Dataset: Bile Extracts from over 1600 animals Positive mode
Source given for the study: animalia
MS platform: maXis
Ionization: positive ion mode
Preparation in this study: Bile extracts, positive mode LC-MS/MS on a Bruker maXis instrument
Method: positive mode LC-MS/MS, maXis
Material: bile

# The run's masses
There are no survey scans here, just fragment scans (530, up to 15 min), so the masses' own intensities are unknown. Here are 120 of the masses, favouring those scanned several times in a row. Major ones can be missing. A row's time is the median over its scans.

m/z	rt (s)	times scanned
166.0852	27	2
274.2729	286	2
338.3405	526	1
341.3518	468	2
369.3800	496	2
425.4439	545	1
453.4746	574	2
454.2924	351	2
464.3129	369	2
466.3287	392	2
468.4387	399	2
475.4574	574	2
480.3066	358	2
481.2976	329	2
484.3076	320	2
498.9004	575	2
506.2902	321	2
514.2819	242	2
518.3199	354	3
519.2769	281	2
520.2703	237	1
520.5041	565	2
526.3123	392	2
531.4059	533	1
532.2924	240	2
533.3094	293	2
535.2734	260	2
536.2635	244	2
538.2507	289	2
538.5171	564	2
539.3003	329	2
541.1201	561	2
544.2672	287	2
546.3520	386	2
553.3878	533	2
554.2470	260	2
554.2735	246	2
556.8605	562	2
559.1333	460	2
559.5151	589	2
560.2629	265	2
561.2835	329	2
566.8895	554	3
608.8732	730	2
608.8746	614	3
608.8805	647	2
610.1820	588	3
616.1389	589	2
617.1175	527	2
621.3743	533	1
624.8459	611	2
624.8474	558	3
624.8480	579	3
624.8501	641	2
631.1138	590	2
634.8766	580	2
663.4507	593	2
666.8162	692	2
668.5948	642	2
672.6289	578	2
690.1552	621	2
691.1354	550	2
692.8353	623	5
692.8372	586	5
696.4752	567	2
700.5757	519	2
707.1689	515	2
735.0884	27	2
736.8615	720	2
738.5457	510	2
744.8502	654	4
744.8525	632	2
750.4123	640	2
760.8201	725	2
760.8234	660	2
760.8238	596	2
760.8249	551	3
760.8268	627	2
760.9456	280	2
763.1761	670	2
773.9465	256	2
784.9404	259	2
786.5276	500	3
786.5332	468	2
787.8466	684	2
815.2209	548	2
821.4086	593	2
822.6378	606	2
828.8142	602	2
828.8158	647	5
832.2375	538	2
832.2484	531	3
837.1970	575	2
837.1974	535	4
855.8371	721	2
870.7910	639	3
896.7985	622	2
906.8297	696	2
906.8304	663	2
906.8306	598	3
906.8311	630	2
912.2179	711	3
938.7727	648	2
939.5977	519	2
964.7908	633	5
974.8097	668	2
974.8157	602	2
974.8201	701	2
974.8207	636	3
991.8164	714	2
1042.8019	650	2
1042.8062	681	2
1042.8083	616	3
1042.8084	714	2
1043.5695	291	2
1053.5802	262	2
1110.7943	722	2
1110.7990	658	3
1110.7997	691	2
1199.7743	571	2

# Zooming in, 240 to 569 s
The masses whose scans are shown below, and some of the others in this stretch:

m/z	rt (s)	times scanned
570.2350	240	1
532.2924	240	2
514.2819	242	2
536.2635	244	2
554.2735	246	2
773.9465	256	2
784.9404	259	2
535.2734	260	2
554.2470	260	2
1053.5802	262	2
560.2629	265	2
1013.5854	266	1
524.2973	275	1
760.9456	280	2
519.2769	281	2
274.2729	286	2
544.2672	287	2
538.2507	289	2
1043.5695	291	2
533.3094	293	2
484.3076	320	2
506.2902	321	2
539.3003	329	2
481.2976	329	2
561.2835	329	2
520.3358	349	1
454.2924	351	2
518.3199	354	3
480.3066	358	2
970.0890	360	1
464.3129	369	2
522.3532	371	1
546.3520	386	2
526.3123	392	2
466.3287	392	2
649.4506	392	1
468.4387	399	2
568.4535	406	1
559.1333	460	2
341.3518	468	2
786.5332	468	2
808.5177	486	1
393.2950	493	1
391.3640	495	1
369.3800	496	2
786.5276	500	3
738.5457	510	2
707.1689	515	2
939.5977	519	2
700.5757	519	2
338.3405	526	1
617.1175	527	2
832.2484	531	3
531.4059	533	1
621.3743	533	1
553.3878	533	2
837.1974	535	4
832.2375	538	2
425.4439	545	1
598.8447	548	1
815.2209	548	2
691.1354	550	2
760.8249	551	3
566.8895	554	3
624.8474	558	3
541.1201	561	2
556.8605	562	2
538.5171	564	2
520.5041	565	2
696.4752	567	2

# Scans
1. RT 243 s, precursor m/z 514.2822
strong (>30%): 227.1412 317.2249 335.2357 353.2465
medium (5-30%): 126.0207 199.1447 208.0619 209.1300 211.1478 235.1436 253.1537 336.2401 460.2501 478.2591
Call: [M+H]+ of C26H43NO7S; best candidate, uncertain: 7-oxo-taurodeoxycholate, CC(CCC(=O)NCCS(=O)(=O)O)C1CCC2C3C(=O)CC4CC(O)CCC4(C)C3CC(O)C12C. (p = 0.70). Class: Steroids and steroid derivatives.
Structure candidates for C26H43NO7S [M+H]+, most likely first:
  7-oxo-taurodeoxycholate, CC(CCC(=O)NCCS(=O)(=O)O)C1CCC2C3C(=O)CC4CC(O)CCC4(C)C3CC(O)C12C, p=0.70
  something else, p=0.30
Assigned peaks:
  126.0207 C2H8NO3S+
  208.0619 C7H14NO4S+
  209.1300 C16H17+
  211.1478 C16H19+
  227.1412 C16H19O+
  317.2249 C24H29+
  335.2357 C24H31O+
  460.2501 C26H38NO4S+ (3 H2O lost)
  478.2591 C26H40NO5S+ (2 H2O lost)

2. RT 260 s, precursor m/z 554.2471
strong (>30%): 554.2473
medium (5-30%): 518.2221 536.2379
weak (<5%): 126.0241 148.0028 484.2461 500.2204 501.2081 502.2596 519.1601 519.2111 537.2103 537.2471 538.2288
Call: Losses from the precursor: H2O to 536.2379, H2O + NH3 to 519.2111, 2 H2O to 518.2221.

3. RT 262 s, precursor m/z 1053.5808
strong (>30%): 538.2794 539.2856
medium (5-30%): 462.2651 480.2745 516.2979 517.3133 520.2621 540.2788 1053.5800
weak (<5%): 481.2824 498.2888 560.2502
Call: Composition C52H90N2NaO14S2+; not identified further. This scan alone may not settle the call. Much of the strong signal is not assigned to this ion.

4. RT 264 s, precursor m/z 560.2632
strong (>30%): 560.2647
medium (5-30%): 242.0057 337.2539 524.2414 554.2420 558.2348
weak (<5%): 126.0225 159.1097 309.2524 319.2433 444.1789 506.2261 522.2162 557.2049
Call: Losses from the precursor: 2 H2O to 524.2414.

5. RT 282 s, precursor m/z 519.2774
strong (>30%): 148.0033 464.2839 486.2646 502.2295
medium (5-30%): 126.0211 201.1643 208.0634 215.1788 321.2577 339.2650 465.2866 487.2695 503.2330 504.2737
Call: Best ion formula, uncertain: C27H44NaO6S+. Another ion of the same compound would help confirm this. Much of the strong signal is not assigned to this ion.

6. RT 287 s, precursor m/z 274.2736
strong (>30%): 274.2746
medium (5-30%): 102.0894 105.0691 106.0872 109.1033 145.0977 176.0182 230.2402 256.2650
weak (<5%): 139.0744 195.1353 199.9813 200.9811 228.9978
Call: Likely formula C16H35NO2 ([M+H]+, ion C16H36NO2+).

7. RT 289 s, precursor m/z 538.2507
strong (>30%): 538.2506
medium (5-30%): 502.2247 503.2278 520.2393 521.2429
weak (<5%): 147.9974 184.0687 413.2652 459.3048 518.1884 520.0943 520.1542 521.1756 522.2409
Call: Losses from the precursor: H2O to 520.2393.

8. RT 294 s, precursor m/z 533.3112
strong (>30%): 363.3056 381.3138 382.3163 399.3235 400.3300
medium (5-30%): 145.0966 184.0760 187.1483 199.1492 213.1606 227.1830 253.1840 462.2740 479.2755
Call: Composition C27H49O8S+; not identified further. This scan alone may not settle the call.

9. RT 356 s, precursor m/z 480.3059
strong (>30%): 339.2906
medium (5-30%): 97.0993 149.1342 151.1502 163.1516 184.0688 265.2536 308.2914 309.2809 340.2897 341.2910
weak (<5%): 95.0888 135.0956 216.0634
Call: Composition C23H47NO7P+; not identified further. (p = 0.98). Class: Glycerophospholipids. This scan alone may not settle the call.
Assigned peaks:
  97.0993 C7H13+
  265.2536 C18H33O+
  308.2914 C20H38NO+
  339.2906 C21H39O3+

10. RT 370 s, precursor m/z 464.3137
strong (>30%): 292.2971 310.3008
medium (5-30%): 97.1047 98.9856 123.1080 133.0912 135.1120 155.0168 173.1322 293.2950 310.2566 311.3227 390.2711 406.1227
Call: Tentatively the lipid LPE O-18:2 (C23H46NO6P, [M+H]+). (p = 0.60).
Assigned peaks:
  173.1322 C13H17+
  292.2971 C20H38N+

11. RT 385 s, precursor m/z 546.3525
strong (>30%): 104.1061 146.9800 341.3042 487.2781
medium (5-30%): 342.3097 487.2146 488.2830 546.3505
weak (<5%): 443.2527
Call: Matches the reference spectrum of LPC 18:0: C26H54NO7P, ion [M+Na]+.
Assigned peaks:
  104.1061 C5H14NO+
  146.9800 C2H5NaO4P+
  341.3042 C21H41O3+
  443.2527 C21H41NaO6P+
  487.2781 C23H45NaO7P+ (C3H9N lost)
  546.3505 C26H54NNaO7P+ precursor

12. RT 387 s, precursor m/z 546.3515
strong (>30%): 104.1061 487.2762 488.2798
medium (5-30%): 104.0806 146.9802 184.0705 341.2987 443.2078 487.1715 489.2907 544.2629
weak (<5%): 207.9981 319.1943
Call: Tentatively the lipid LPC 18:0 (C26H54NO7P, [M+Na]+). (p = 0.53).
Assigned peaks:
  104.1061 C5H14NO+
  146.9802 C2H5NaO4P+
  487.2762 C23H45NaO7P+ (C3H9N lost)
  489.2907 C23H47NaO7P+ (C3H7N lost)

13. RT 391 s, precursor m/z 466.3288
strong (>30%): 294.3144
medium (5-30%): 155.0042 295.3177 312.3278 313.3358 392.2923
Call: Likely formula C23H48NO6P ([M+H]+, ion C23H49NO6P+). (p = 0.96). Class: Glycerophospholipids.
Structure candidates for C23H48NO6P [M+H]+, most likely first:
  CCCCCCCCC=CCCCCCCCCNCCOP(=O)(O)OCC(O)CO (in silico), p=0.09
  something else, p=0.91
Assigned peaks:
  294.3144 C20H40N+
  312.3278 C20H42NO+
  392.2923 C20H43NO4P+ (C3H6O2 lost)

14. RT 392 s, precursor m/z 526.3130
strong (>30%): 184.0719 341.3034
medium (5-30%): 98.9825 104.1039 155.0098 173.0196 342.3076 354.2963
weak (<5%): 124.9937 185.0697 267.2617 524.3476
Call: Tentatively the lipid LPS 18:0 (C24H48NO9P, [M+H]+). (p = 0.56).
Assigned peaks:
  98.9825 H4O4P+
  155.0098 C3H8O5P+
  173.0196 C3H10O6P+
  184.0719 C5H15NO4P+
  341.3034 C21H41O3+
  354.2963 C21H40NO3+

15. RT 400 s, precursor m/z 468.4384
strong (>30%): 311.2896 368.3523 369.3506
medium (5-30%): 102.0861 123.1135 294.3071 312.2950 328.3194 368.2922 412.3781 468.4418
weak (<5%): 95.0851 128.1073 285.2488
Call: Tentatively CCCCCCCCCCCCCCCCCC(=O)OCCN1C(C)(C)CC(O)CC1(C)C or a related isomer (C29H57NO3, [M+H]+). (p = 0.70). Class: Fatty Acyls. This scan alone may not settle the call.
Assigned peaks:
  95.0851 C7H11+
  128.1073 C7H14NO+
  328.3194 C20H42NO2+
  368.3523 C23H46NO2+
  369.3506 C27H45+
  412.3781 C25H50NO3+ (C4H8 lost)
  468.4418 C29H58NO3+ precursor

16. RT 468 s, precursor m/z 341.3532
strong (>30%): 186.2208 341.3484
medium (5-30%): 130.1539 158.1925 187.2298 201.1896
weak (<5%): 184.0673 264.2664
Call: Best ion formula, uncertain: C21H45N2O+.

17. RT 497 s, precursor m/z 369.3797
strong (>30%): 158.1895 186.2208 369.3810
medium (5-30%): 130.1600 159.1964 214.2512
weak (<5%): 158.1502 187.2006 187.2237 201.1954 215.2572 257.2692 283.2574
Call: Likely formula C23H48N2O ([M+H]+, ion C23H49N2O+). (p = 0.83). Class: Organic carbonic acids and derivatives.
Structure candidates for C23H48N2O [M+H]+, most likely first:
  1-decyl-3-dodecylurea, CCCCCCCCCCCCNC(=O)NCCCCCCCCCC, p=0.44
  1-octyl-3-tetradecylurea, CCCCCCCCCCCCCCNC(=O)NCCCCCCCC, p=0.24
  something else, p=0.32
Assigned peaks:
  130.1600 C8H20N+
  158.1895 C10H24N+
  186.2208 C12H28N+
  201.1954 C11H25N2O+
  214.2512 C14H32N+
  369.3810 C23H49N2O+ precursor

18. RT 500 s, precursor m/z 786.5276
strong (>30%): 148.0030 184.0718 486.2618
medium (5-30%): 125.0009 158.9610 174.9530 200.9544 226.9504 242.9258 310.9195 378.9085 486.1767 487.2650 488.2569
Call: Best ion formula, uncertain: C42H77NO10P+. (p = 0.80).
Assigned peaks:
  184.0718 C5H15NO4P+
  486.2618 C24H41NO7P+
  488.2569 C20H43NO10P+

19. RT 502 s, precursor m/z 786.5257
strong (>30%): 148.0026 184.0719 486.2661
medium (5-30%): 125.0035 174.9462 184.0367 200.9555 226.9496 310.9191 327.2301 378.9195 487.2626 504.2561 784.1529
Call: Tentatively the lipid PC 34:4;O2 (C42H76NO10P, [M+H]+). (p = 0.59).
Assigned peaks:
  184.0367 C4H11NO5P+
  184.0719 C5H15NO4P+
  487.2626 C21H44O10P+

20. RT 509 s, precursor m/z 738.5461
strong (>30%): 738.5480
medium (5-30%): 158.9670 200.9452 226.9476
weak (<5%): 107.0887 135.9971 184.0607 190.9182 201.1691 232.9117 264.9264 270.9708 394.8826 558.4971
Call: Composition C42H77NO7P+; not identified further. This scan alone may not settle the call.

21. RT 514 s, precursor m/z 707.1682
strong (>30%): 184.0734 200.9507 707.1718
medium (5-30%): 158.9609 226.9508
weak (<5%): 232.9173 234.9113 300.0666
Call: Reads as siloxane background ion. This scan alone may not settle the call. (p = 0.93)

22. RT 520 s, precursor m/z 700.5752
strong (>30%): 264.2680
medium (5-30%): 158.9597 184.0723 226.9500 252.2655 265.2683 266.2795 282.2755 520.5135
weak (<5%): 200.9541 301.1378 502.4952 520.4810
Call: Probably HexCer 34:1;O2, C40H77NO8, as [M+H]+. This scan alone may not settle the call. (p = 0.71).
Assigned peaks:
  252.2655 C17H34N+
  264.2680 C18H34N+
  282.2755 C18H36NO+
  502.4952 C34H64NO+

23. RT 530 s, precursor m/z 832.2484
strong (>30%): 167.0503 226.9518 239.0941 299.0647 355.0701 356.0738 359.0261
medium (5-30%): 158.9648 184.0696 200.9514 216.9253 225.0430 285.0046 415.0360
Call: Reads as siloxane background ion. This scan alone may not settle the call. (p = 0.93)

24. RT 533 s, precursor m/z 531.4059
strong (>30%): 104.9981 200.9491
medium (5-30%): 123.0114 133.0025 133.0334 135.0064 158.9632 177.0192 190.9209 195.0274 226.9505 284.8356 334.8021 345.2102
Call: Tentatively Didodecyl 3,3'-sulphinylbispropionate, CCCCCCCCCCCCOC(=O)CC[S+]([O-])CCC(=O)OCCCCCCCCCCCC or a related isomer (C30H58O5S, [M+H]+). (p = 0.57).
Assigned peaks:
  123.0114 C3H7O3S+
  177.0192 C6H9O4S+
  345.2102 C18H33O4S+

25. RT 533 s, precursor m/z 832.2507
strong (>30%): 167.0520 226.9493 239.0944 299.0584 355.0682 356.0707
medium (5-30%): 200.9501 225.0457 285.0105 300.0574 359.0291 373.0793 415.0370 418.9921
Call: Reads as siloxane background ion. This scan alone may not settle the call. (p = 0.93)

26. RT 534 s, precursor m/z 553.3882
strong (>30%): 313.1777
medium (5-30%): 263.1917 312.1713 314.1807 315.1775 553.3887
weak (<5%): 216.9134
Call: Comes out with scan 24, and together they fit one molecule, C30H58O5S, as [M+H]+ there and [M+Na]+ here. That would make the ion C30H58NaO5S+.
Structure candidates for C30H58O5S [M+Na]+, most likely first:
  Didodecyl 3,3'-sulphinylbispropionate, CCCCCCCCCCCCOC(=O)CC[S+]([O-])CCC(=O)OCCCCCCCCCCCC, p=0.37
  something else, p=0.63
Assigned peaks:
  313.1777 C15H30NaO3S+
  553.3887 C30H58NaO5S+ precursor

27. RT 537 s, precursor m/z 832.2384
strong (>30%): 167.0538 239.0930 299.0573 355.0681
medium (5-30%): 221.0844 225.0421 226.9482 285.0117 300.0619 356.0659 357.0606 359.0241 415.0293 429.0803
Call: Reads as siloxane background ion. (p = 0.95)

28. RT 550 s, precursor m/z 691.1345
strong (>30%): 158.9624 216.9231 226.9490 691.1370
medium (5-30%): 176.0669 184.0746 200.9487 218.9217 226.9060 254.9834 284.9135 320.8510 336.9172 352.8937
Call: Reads as inorganic or metal-containing ion. (p = 0.80)

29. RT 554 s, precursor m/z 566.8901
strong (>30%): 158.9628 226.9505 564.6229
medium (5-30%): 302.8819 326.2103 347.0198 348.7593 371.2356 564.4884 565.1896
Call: Reads as salt cluster ion. This scan alone may not settle the call. (p = 0.72)

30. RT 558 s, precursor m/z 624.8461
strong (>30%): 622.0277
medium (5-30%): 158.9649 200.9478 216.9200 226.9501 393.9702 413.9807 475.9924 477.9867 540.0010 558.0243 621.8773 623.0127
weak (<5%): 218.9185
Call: Reads as inorganic or metal-containing ion. This scan alone may not settle the call. (p = 0.77)

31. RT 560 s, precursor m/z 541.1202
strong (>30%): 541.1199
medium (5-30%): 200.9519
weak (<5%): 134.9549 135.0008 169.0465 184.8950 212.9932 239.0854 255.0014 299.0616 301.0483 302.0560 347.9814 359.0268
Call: Reads as siloxane background ion. This scan alone may not settle the call. (p = 0.91)

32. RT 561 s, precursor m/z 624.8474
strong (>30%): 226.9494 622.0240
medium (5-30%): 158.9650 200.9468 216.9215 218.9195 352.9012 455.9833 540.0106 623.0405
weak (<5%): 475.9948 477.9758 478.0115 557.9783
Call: Reads as inorganic or metal-containing ion. This scan alone may not settle the call. (p = 0.78)

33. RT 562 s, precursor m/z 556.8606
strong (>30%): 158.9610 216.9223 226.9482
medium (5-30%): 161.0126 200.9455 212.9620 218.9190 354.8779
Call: Reads as inorganic or metal-containing ion. (p = 0.80)

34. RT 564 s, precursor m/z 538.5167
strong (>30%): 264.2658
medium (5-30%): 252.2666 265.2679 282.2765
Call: Lipid: Cer 18:1;O2/16:0 (C34H67NO3, [M+H]+). Double-bond positions are not determined.
Assigned peaks:
  252.2666 C17H34N+
  264.2658 C18H34N+
  282.2765 C18H36NO+

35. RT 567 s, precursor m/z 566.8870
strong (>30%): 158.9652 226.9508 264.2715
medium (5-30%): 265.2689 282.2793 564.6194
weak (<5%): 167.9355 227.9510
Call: Reads as salt cluster ion. This scan alone may not settle the call. (p = 0.66)

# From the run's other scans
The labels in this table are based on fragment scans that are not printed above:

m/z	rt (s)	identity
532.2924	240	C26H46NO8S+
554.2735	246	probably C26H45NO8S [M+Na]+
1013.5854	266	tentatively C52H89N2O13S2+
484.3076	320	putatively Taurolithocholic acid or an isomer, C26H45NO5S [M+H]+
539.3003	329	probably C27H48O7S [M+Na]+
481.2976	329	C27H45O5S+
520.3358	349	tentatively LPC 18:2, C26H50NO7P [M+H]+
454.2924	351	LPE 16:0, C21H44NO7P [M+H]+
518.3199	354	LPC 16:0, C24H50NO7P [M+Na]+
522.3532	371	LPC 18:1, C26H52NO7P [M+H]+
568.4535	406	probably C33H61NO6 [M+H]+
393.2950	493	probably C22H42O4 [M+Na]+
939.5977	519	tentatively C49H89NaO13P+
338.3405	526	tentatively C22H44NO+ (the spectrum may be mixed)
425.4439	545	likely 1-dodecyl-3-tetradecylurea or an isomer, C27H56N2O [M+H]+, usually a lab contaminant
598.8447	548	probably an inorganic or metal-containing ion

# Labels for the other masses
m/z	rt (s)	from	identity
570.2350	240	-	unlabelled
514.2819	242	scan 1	tentatively 7-oxo-taurodeoxycholate, C26H43NO7S [M+H]+
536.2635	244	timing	probably [M+Na]+ of the molecule that gives 514.2819 (tentatively 7-oxo-taurodeoxycholate)
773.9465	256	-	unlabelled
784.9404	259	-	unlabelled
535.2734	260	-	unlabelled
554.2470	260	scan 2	unlabelled
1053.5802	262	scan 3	probably C52H90N2NaO14S2+ (the spectrum may be mixed)
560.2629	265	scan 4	unlabelled
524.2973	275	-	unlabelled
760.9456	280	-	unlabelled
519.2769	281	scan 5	tentatively C27H44NaO6S+ (the spectrum may be mixed)
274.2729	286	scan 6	probably C16H35NO2 [M+H]+
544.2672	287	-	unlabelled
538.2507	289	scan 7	unlabelled
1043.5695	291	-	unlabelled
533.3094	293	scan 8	probably C27H49O8S+
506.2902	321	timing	probably [M+Na]+ of the molecule that gives 484.3076 (putatively Taurolithocholic acid or an isomer)
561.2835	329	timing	probably [M+2Na-H]+ of the molecule that gives 539.3003 (C27H48O7S)
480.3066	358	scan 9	probably C23H47NO7P+
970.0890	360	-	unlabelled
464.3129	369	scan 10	tentatively LPE O-18:2, C23H46NO6P [M+H]+
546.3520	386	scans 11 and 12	putatively LPC 18:0, C26H54NO7P [M+Na]+
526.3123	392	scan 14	tentatively LPS 18:0, C24H48NO9P [M+H]+
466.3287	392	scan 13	probably C23H48NO6P [M+H]+
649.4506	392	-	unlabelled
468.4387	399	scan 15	tentatively CCCCCCCCCCCCCCCCCC(=O)OCCN1C(C)(C)CC(O)CC1(C)C or an isomer, C29H57NO3 [M+H]+, usually a lab contaminant
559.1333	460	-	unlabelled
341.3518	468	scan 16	tentatively C21H45N2O+
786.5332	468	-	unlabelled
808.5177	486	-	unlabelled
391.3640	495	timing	probably [M+Na]+ of the molecule that gives 369.3800 (C23H48N2O)
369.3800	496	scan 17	probably C23H48N2O [M+H]+
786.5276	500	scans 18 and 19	tentatively PC 34:4;O2, C42H76NO10P [M+H]+
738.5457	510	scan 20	probably C42H77NO7P+
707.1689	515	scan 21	probably a siloxane background ion
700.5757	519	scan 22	likely HexCer 34:1;O2, C40H77NO8 [M+H]+
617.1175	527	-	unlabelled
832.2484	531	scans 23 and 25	probably a siloxane background ion
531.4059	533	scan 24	tentatively Didodecyl 3,3'-sulphinylbispropionate or an isomer, C30H58O5S [M+H]+, usually a lab contaminant
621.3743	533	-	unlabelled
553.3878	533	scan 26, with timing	probably [M+Na]+ of the molecule that gives 531.4059 (tentatively Didodecyl 3,3'-sulphinylbispropionate or an isomer), usually a lab contaminant
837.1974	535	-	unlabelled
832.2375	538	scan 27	probably a siloxane background ion
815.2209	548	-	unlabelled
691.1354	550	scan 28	probably an inorganic or metal-containing ion
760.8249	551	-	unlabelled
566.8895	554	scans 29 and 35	probably a salt cluster ion
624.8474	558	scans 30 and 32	probably an inorganic or metal-containing ion
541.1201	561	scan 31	probably a siloxane background ion
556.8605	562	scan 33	probably an inorganic or metal-containing ion
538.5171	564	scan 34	Cer 18:1;O2/16:0, C34H67NO3 [M+H]+
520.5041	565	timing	probably [M+H-H2O]+ of the molecule that gives 538.5171 (Cer 18:1;O2/16:0)
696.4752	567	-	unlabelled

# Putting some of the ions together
- At 242 s, 2 masses probably come from one molecule, tentatively 7-oxo-taurodeoxycholate (C26H43NO7S): 514.2819 [M+H]+ and 536.2635 [M+Na]+.
- At 320 s, 2 masses probably come from one molecule, putatively Taurolithocholic acid or an isomer (C26H45NO5S): 484.3076 [M+H]+ and 506.2902 [M+Na]+.
- At 329 s, 2 masses probably come from one molecule, C27H48O7S: 539.3003 [M+Na]+ and 561.2835 [M+2Na-H]+.
- At 496 s, 2 masses probably come from one molecule, C23H48N2O: 369.3800 [M+H]+ and 391.3640 [M+Na]+.
- At 533 s, 2 masses probably come from one molecule, tentatively Didodecyl 3,3'-sulphinylbispropionate or an isomer (C30H58O5S), usually a lab contaminant: 531.4059 [M+H]+ and 553.3878 [M+Na]+.
- At 564 s, 2 masses probably come from one molecule, Cer 18:1;O2/16:0 (C34H67NO3): 538.5171 [M+H]+ and 520.5041 [M+H-H2O]+.